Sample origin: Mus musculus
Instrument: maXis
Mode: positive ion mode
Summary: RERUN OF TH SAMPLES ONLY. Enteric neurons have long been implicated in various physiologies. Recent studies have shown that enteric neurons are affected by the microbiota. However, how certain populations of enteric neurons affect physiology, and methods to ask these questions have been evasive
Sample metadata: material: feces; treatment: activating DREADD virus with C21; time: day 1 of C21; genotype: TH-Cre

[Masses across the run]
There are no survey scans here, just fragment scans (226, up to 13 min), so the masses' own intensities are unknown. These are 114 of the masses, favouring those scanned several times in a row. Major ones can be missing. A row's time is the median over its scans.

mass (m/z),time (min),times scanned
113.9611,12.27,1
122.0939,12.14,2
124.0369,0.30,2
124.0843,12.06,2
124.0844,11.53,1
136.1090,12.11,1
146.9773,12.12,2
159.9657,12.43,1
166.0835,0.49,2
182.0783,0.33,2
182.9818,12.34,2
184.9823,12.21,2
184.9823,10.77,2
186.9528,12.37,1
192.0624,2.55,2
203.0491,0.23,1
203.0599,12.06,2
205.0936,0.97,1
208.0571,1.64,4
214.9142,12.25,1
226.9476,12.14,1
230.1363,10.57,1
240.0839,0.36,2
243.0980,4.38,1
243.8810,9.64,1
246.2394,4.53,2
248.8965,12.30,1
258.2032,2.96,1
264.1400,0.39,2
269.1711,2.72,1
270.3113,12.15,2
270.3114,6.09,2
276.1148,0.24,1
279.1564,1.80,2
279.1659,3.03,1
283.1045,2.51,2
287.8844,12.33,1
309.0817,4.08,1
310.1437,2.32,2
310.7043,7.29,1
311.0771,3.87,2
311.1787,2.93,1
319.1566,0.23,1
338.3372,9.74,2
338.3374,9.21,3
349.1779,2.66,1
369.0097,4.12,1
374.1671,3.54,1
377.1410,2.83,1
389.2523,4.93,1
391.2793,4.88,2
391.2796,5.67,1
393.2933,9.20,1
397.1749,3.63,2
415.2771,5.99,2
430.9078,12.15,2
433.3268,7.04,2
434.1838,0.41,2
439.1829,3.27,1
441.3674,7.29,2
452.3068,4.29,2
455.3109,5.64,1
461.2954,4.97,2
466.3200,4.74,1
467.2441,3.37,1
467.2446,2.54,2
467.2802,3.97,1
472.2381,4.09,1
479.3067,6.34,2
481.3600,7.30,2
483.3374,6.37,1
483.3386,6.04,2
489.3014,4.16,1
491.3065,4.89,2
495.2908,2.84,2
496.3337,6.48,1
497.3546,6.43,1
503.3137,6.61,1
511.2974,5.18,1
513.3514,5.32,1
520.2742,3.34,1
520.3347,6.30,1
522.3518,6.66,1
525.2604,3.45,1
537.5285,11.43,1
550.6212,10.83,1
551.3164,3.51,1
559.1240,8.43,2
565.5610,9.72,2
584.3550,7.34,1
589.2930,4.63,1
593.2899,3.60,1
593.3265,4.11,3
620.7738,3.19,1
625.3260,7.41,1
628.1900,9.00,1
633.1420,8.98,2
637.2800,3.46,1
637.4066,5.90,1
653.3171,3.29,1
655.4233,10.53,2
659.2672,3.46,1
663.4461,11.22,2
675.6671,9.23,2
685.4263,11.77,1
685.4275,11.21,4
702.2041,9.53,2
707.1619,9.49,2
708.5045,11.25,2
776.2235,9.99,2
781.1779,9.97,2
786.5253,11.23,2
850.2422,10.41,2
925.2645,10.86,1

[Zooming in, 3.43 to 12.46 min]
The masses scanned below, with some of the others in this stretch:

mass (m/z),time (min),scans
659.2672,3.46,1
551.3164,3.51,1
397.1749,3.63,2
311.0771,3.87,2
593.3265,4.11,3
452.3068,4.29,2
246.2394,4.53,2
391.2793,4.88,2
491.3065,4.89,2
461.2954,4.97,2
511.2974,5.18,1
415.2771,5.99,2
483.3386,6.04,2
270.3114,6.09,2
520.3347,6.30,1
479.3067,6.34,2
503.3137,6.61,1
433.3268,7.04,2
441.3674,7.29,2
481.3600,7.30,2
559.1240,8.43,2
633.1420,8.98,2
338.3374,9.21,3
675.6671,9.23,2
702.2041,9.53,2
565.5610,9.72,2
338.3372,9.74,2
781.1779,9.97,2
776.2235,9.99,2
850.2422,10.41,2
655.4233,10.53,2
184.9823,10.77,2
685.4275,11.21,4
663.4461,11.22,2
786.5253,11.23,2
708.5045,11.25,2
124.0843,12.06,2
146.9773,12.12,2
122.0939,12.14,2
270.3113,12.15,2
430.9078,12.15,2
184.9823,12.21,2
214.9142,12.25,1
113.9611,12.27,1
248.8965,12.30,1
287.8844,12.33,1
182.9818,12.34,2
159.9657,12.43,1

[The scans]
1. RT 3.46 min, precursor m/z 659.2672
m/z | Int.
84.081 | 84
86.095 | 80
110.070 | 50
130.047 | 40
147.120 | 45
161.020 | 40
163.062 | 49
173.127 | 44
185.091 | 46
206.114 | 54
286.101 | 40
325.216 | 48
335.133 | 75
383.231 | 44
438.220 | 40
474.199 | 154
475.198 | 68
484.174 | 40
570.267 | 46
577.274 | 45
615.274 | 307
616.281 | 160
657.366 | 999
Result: Ion formula C33H40N4NaO9+; adduct and structure open. Another ion of the same compound would help confirm this. Much of the strong signal is not assigned to this ion.

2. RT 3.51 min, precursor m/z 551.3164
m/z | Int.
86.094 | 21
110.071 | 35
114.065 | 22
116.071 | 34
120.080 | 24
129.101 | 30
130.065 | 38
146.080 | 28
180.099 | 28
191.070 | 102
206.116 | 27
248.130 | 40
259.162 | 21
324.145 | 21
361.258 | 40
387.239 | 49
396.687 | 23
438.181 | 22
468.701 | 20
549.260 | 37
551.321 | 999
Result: Ion formula probably C31H43N4O5+. A better scan would help confirm this. (p = 0.68).
Candidates for C31H42N4O5 [M+H]+, with the chance of each: 11% COc1ccc(C=CC(=O)N2CCCCN(C=O)CCCNC(c3ccccc3)CC(=O)NCCC2)cc1OC (in silico); 89% other
Peak assignments: 551.321 C31H43N4O5+ (precursor); 259.162 C12H23N2O4+; 206.116 C12H16NO2+; 191.070 C11H11O3+; 146.080 C6H12NO3+; 130.065 C9H8N+; 129.101 C6H13N2O+; 120.080 C8H10N+; 116.071 C5H10NO2+; 114.065 C4H8N3O+; 110.071 C5H8N3+

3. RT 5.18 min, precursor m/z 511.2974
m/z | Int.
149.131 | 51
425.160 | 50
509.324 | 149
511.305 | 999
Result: Ion formula probably C29H44NaO6+. A better scan would help confirm this.

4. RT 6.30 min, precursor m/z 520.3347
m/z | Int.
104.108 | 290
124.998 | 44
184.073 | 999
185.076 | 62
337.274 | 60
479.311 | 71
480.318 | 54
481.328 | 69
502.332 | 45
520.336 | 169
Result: C26H51NO7P+; most likely C26H50NO7P as [M+H]+. No structure assigned. (p = 0.97). Class: Glycerophospholipids.
Peak assignments: 520.336 C26H51NO7P+ (precursor); 502.332 C26H49NO6P+ loss of H2O; 481.328 C24H50O7P+ loss of C2HN; 479.311 C24H48O7P+ loss of C2H3N; 337.274 C21H37O3+; 124.998 C2H6O4P+; 104.108 C5H14NO+

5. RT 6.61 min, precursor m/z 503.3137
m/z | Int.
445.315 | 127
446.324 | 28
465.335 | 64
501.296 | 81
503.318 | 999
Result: Ion formula probably C24H48NaO9+. A better scan would help confirm this. (p = 0.54).
Candidates for C24H48O9 [M+Na]+, with the chance of each: 21% CCCCCCCCCCOCCOCCOCCOCCOCCOCCOCC(=O)O; 79% other

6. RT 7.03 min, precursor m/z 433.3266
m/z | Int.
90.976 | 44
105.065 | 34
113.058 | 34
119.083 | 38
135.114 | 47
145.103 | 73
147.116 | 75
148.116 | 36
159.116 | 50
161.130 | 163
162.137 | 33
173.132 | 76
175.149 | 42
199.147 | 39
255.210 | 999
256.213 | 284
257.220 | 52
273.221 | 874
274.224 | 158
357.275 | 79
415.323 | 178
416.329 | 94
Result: Tentatively Barbourgenin, CC1C2C(CC3C4CCC5CC(O)CCC5(C)C4CCC32C)OC12CCC(CO)CO2 or a related isomer (C27H44O4, [M+H]+). (p = 0.50).
Peak assignments: 415.323 C27H43O3+ loss of H2O; 357.275 C24H37O2+ loss of C3H8O2; 273.221 C19H29O+; 255.210 C19H27+; 175.149 C13H19+; 173.132 C13H17+; 161.130 C12H17+; 159.116 C12H15+; 147.116 C11H15+

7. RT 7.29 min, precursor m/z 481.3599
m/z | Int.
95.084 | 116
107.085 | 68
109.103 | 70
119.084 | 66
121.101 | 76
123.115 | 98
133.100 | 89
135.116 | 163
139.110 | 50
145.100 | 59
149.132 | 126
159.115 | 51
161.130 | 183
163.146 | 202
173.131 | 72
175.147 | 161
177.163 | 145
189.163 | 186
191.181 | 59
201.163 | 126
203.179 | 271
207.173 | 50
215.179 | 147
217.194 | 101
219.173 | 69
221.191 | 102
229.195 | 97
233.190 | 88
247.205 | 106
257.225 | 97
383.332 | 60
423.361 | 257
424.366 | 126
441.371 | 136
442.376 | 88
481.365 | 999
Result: C30H50NaO3+; most likely C30H50O3 as [M+Na]+. No structure assigned. (p = 0.86).
Peak assignments: 481.365 C30H50NaO3+ (precursor); 383.332 C27H43O+ loss of C3H7NaO2; 247.205 C17H27O+; 233.190 C16H25O+; 229.195 C17H25+; 221.191 C15H25O+; 215.179 C16H23+; 203.179 C15H23+; 201.163 C15H21+; 191.181 C14H23+; 177.163 C13H21+; 175.147 C13H19+; 149.132 C11H17+; 145.100 C11H13+; 135.116 C10H15+; 121.101 C9H13+; 109.103 C8H13+; 107.085 C8H11+

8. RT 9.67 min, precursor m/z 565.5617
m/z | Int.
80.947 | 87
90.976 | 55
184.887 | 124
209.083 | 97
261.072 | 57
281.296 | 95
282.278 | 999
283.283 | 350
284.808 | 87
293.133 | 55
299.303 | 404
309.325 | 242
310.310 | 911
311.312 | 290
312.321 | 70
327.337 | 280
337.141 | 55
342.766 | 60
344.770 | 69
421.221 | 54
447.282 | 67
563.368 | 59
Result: [M+H]+ of C36H72N2O2; probably N-[2-(hexadecanoylamino)ethyl]octadecanamide, CCCCCCCCCCCCCCCCCC(=O)NCCNC(=O)CCCCCCCCCCCCCCC or a near isomer. (p = 0.72).
Peak assignments: 327.337 C20H43N2O+; 312.321 C20H42NO+; 310.310 C20H40NO+; 309.325 C20H41N2+; 299.303 C18H39N2O+; 282.278 C18H36NO+; 281.296 C18H37N2+

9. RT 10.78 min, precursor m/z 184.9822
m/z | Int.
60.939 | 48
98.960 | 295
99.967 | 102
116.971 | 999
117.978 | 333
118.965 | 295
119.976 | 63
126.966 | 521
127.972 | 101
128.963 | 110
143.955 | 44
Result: Reads as inorganic or metal-containing ion. (p = 0.80)

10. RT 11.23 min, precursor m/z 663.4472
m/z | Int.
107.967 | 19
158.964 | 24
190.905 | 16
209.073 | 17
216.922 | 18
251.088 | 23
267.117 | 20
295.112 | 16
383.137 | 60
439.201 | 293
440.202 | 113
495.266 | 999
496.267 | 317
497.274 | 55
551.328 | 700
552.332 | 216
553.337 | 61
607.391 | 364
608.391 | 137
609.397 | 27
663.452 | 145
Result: [M+H]+ of C42H63O4P, probably Tris(2,4-di-tert-butylphenyl)phosphate, CC(C)(C)c1ccc(OP(=O)(Oc2ccc(C(C)(C)C)cc2C(C)(C)C)Oc2ccc(C(C)(C)C)cc2C(C)(C)C)c(C(C)(C)C)c1. (p = 0.84). Class: Organic phosphoric acids and derivatives.
Candidates for C42H63O4P [M+H]+, with the chance of each: 84% Tris(2,4-di-tert-butylphenyl)phosphate, CC(C)(C)c1ccc(OP(=O)(Oc2ccc(C(C)(C)C)cc2C(C)(C)C)Oc2ccc(C(C)(C)C)cc2C(C)(C)C)c(C(C)(C)C)c1; 16% other
Peak assignments: 663.452 C42H64O4P+ (precursor); 607.391 C38H56O4P+ loss of C4H8; 551.328 C34H48O4P+; 497.274 C30H42O4P+; 495.266 C30H40O4P+; 439.201 C26H32O4P+; 383.137 C22H24O4P+

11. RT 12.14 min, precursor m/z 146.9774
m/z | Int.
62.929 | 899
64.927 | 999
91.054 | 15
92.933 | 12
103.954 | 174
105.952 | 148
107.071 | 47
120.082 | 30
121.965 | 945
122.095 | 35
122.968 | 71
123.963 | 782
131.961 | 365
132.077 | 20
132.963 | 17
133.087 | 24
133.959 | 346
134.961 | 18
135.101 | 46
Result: Reads as inorganic or metal-containing ion. (p = 0.80)

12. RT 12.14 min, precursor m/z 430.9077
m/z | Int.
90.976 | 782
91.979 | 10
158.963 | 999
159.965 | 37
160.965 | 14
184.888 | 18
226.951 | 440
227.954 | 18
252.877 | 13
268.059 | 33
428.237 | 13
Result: Reads as inorganic or metal-containing ion. (p = 0.80)

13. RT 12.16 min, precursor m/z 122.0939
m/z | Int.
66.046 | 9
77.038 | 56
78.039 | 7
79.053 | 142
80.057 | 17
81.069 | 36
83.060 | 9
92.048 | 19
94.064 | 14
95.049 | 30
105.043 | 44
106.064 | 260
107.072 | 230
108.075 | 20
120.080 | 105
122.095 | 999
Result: C8H12N+; most likely C8H11N as [M+H]+. No structure assigned. (p = 0.89).
Candidates for C8H11N [M+H]+, with the chance of each: 21% 2,4,6-Trimethylpyridine, Cc1cc(C)nc(C)c1; 4% 3,5-Xylidine, Cc1cc(C)cc(N)c1; 3% 2,3-Xylidine, Cc1cccc(N)c1C; 3% 2,4-Dimethylaniline, Cc1ccc(N)c(C)c1; 69% other
Peak assignments: 122.095 C8H12N+ (precursor); 106.064 C7H8N+ loss of CH4; 94.064 C6H8N+ loss of C2H4; 92.048 C6H6N+ loss of C2H6; 81.069 C6H9+ loss of C2H3N; 79.053 C6H7+ loss of C2H5N; 77.038 C6H5+ loss of C2H7N

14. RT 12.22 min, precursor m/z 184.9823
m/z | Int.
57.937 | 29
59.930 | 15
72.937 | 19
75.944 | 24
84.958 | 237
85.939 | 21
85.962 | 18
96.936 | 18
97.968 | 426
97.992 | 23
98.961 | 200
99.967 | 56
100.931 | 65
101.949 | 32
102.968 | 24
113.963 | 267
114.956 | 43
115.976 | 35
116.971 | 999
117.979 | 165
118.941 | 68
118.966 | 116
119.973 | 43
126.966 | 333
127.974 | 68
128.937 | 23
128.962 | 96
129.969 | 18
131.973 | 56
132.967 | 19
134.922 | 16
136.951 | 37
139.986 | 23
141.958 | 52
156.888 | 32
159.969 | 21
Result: Reads as inorganic or metal-containing ion. (p = 0.80)

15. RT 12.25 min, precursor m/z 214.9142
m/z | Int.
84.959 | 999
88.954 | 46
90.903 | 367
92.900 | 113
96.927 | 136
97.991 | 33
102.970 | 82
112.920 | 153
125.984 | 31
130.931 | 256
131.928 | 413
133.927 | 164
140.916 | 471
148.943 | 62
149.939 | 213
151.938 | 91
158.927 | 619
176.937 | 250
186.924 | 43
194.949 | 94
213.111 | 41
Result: Reads as inorganic or metal-containing ion. (p = 0.80)

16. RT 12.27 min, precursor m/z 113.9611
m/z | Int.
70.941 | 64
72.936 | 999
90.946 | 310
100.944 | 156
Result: Reads as inorganic or metal-containing ion. (p = 0.80)

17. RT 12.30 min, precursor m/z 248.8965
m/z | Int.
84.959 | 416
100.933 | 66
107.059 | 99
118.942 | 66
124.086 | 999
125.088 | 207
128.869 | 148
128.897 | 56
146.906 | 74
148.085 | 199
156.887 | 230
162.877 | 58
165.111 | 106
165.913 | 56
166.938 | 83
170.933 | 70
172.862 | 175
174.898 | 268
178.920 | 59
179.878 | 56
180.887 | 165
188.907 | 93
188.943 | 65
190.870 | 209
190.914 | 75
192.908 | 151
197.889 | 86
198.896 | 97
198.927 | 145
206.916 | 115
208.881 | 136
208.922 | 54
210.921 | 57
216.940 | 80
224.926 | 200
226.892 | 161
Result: Reads as inorganic or metal-containing ion. (p = 0.80)

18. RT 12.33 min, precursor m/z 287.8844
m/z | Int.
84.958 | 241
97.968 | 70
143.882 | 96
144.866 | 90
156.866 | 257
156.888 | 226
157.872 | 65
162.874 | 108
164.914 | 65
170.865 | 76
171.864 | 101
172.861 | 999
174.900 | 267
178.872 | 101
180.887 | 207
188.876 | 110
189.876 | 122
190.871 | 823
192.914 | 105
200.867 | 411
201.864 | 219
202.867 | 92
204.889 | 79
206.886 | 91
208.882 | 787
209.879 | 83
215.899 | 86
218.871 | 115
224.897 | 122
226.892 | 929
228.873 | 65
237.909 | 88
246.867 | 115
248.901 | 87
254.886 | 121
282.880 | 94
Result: Reads as inorganic or metal-containing ion. (p = 0.80)

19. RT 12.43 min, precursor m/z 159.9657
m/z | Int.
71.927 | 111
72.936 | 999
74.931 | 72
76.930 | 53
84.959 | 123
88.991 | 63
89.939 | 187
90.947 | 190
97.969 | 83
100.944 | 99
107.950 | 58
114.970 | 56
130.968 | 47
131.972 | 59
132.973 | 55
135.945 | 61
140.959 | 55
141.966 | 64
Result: Reads as inorganic or metal-containing ion. (p = 0.80)

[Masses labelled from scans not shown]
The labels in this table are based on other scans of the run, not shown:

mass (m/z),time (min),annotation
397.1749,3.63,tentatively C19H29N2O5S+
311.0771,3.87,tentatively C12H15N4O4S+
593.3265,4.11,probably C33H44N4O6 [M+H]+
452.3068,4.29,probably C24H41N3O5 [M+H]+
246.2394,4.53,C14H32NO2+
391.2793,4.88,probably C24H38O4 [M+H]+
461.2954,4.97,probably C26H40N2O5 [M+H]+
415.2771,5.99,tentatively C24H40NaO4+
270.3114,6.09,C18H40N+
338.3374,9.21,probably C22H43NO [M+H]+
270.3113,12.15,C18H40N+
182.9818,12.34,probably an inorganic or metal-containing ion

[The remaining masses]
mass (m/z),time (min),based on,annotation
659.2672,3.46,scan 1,probably C33H40N4NaO9+ (the spectrum may be mixed)
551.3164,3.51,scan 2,tentatively C31H43N4O5+
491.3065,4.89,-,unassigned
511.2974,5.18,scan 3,tentatively C29H44NaO6+
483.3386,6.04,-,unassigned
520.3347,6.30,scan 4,probably C26H50NO7P [M+H]+
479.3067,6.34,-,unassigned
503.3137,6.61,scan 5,tentatively C24H48NaO9+
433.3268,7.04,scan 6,"tentatively Barbourgenin or an isomer, C27H44O4 [M+H]+"
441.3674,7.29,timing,probably [M+H-H2O]+ of the molecule that gives 481.3600 (C30H50O3)
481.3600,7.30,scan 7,probably C30H50O3 [M+Na]+
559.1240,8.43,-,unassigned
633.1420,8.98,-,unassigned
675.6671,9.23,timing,probably [2M+H]+ of the molecule that gives 338.3374 (C22H43NO)
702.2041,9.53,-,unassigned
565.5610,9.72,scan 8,"likely N-[2-(hexadecanoylamino)ethyl]octadecanamide or an isomer, C36H72N2O2 [M+H]+, usually a lab contaminant"
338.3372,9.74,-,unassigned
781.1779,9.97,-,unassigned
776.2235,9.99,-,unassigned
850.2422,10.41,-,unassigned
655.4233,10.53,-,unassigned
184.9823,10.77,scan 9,probably an inorganic or metal-containing ion
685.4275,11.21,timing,"probably [M+Na]+ of the molecule that gives 663.4461 (likely Tris(2,4-di-tert-butylphenyl)phosphate), usually a lab contaminant"
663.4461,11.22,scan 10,"likely Tris(2,4-di-tert-butylphenyl)phosphate, C42H63O4P [M+H]+, usually a lab contaminant"
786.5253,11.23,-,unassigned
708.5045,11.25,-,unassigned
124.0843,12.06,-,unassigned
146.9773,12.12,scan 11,probably an inorganic or metal-containing ion
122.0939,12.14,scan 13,probably C8H11N [M+H]+
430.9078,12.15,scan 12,probably an inorganic or metal-containing ion
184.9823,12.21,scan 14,probably an inorganic or metal-containing ion
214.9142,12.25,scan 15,probably an inorganic or metal-containing ion
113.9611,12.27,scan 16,probably an inorganic or metal-containing ion
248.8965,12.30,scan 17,probably an inorganic or metal-containing ion
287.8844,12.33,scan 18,probably an inorganic or metal-containing ion
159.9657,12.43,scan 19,probably an inorganic or metal-containing ion

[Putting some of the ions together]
- At 7.30 min, 2 masses probably come from one molecule, C30H50O3: 481.3600 [M+Na]+ and 441.3674 [M+H-H2O]+.
- At 9.21 min, 2 masses probably come from one molecule, C22H43NO: 338.3374 [M+H]+ and 675.6671 [2M+H]+.
- At 11.22 min, 2 masses probably come from one molecule, likely Tris(2,4-di-tert-butylphenyl)phosphate (C42H63O4P), usually a lab contaminant: 663.4461 [M+H]+ and 685.4275 [M+Na]+.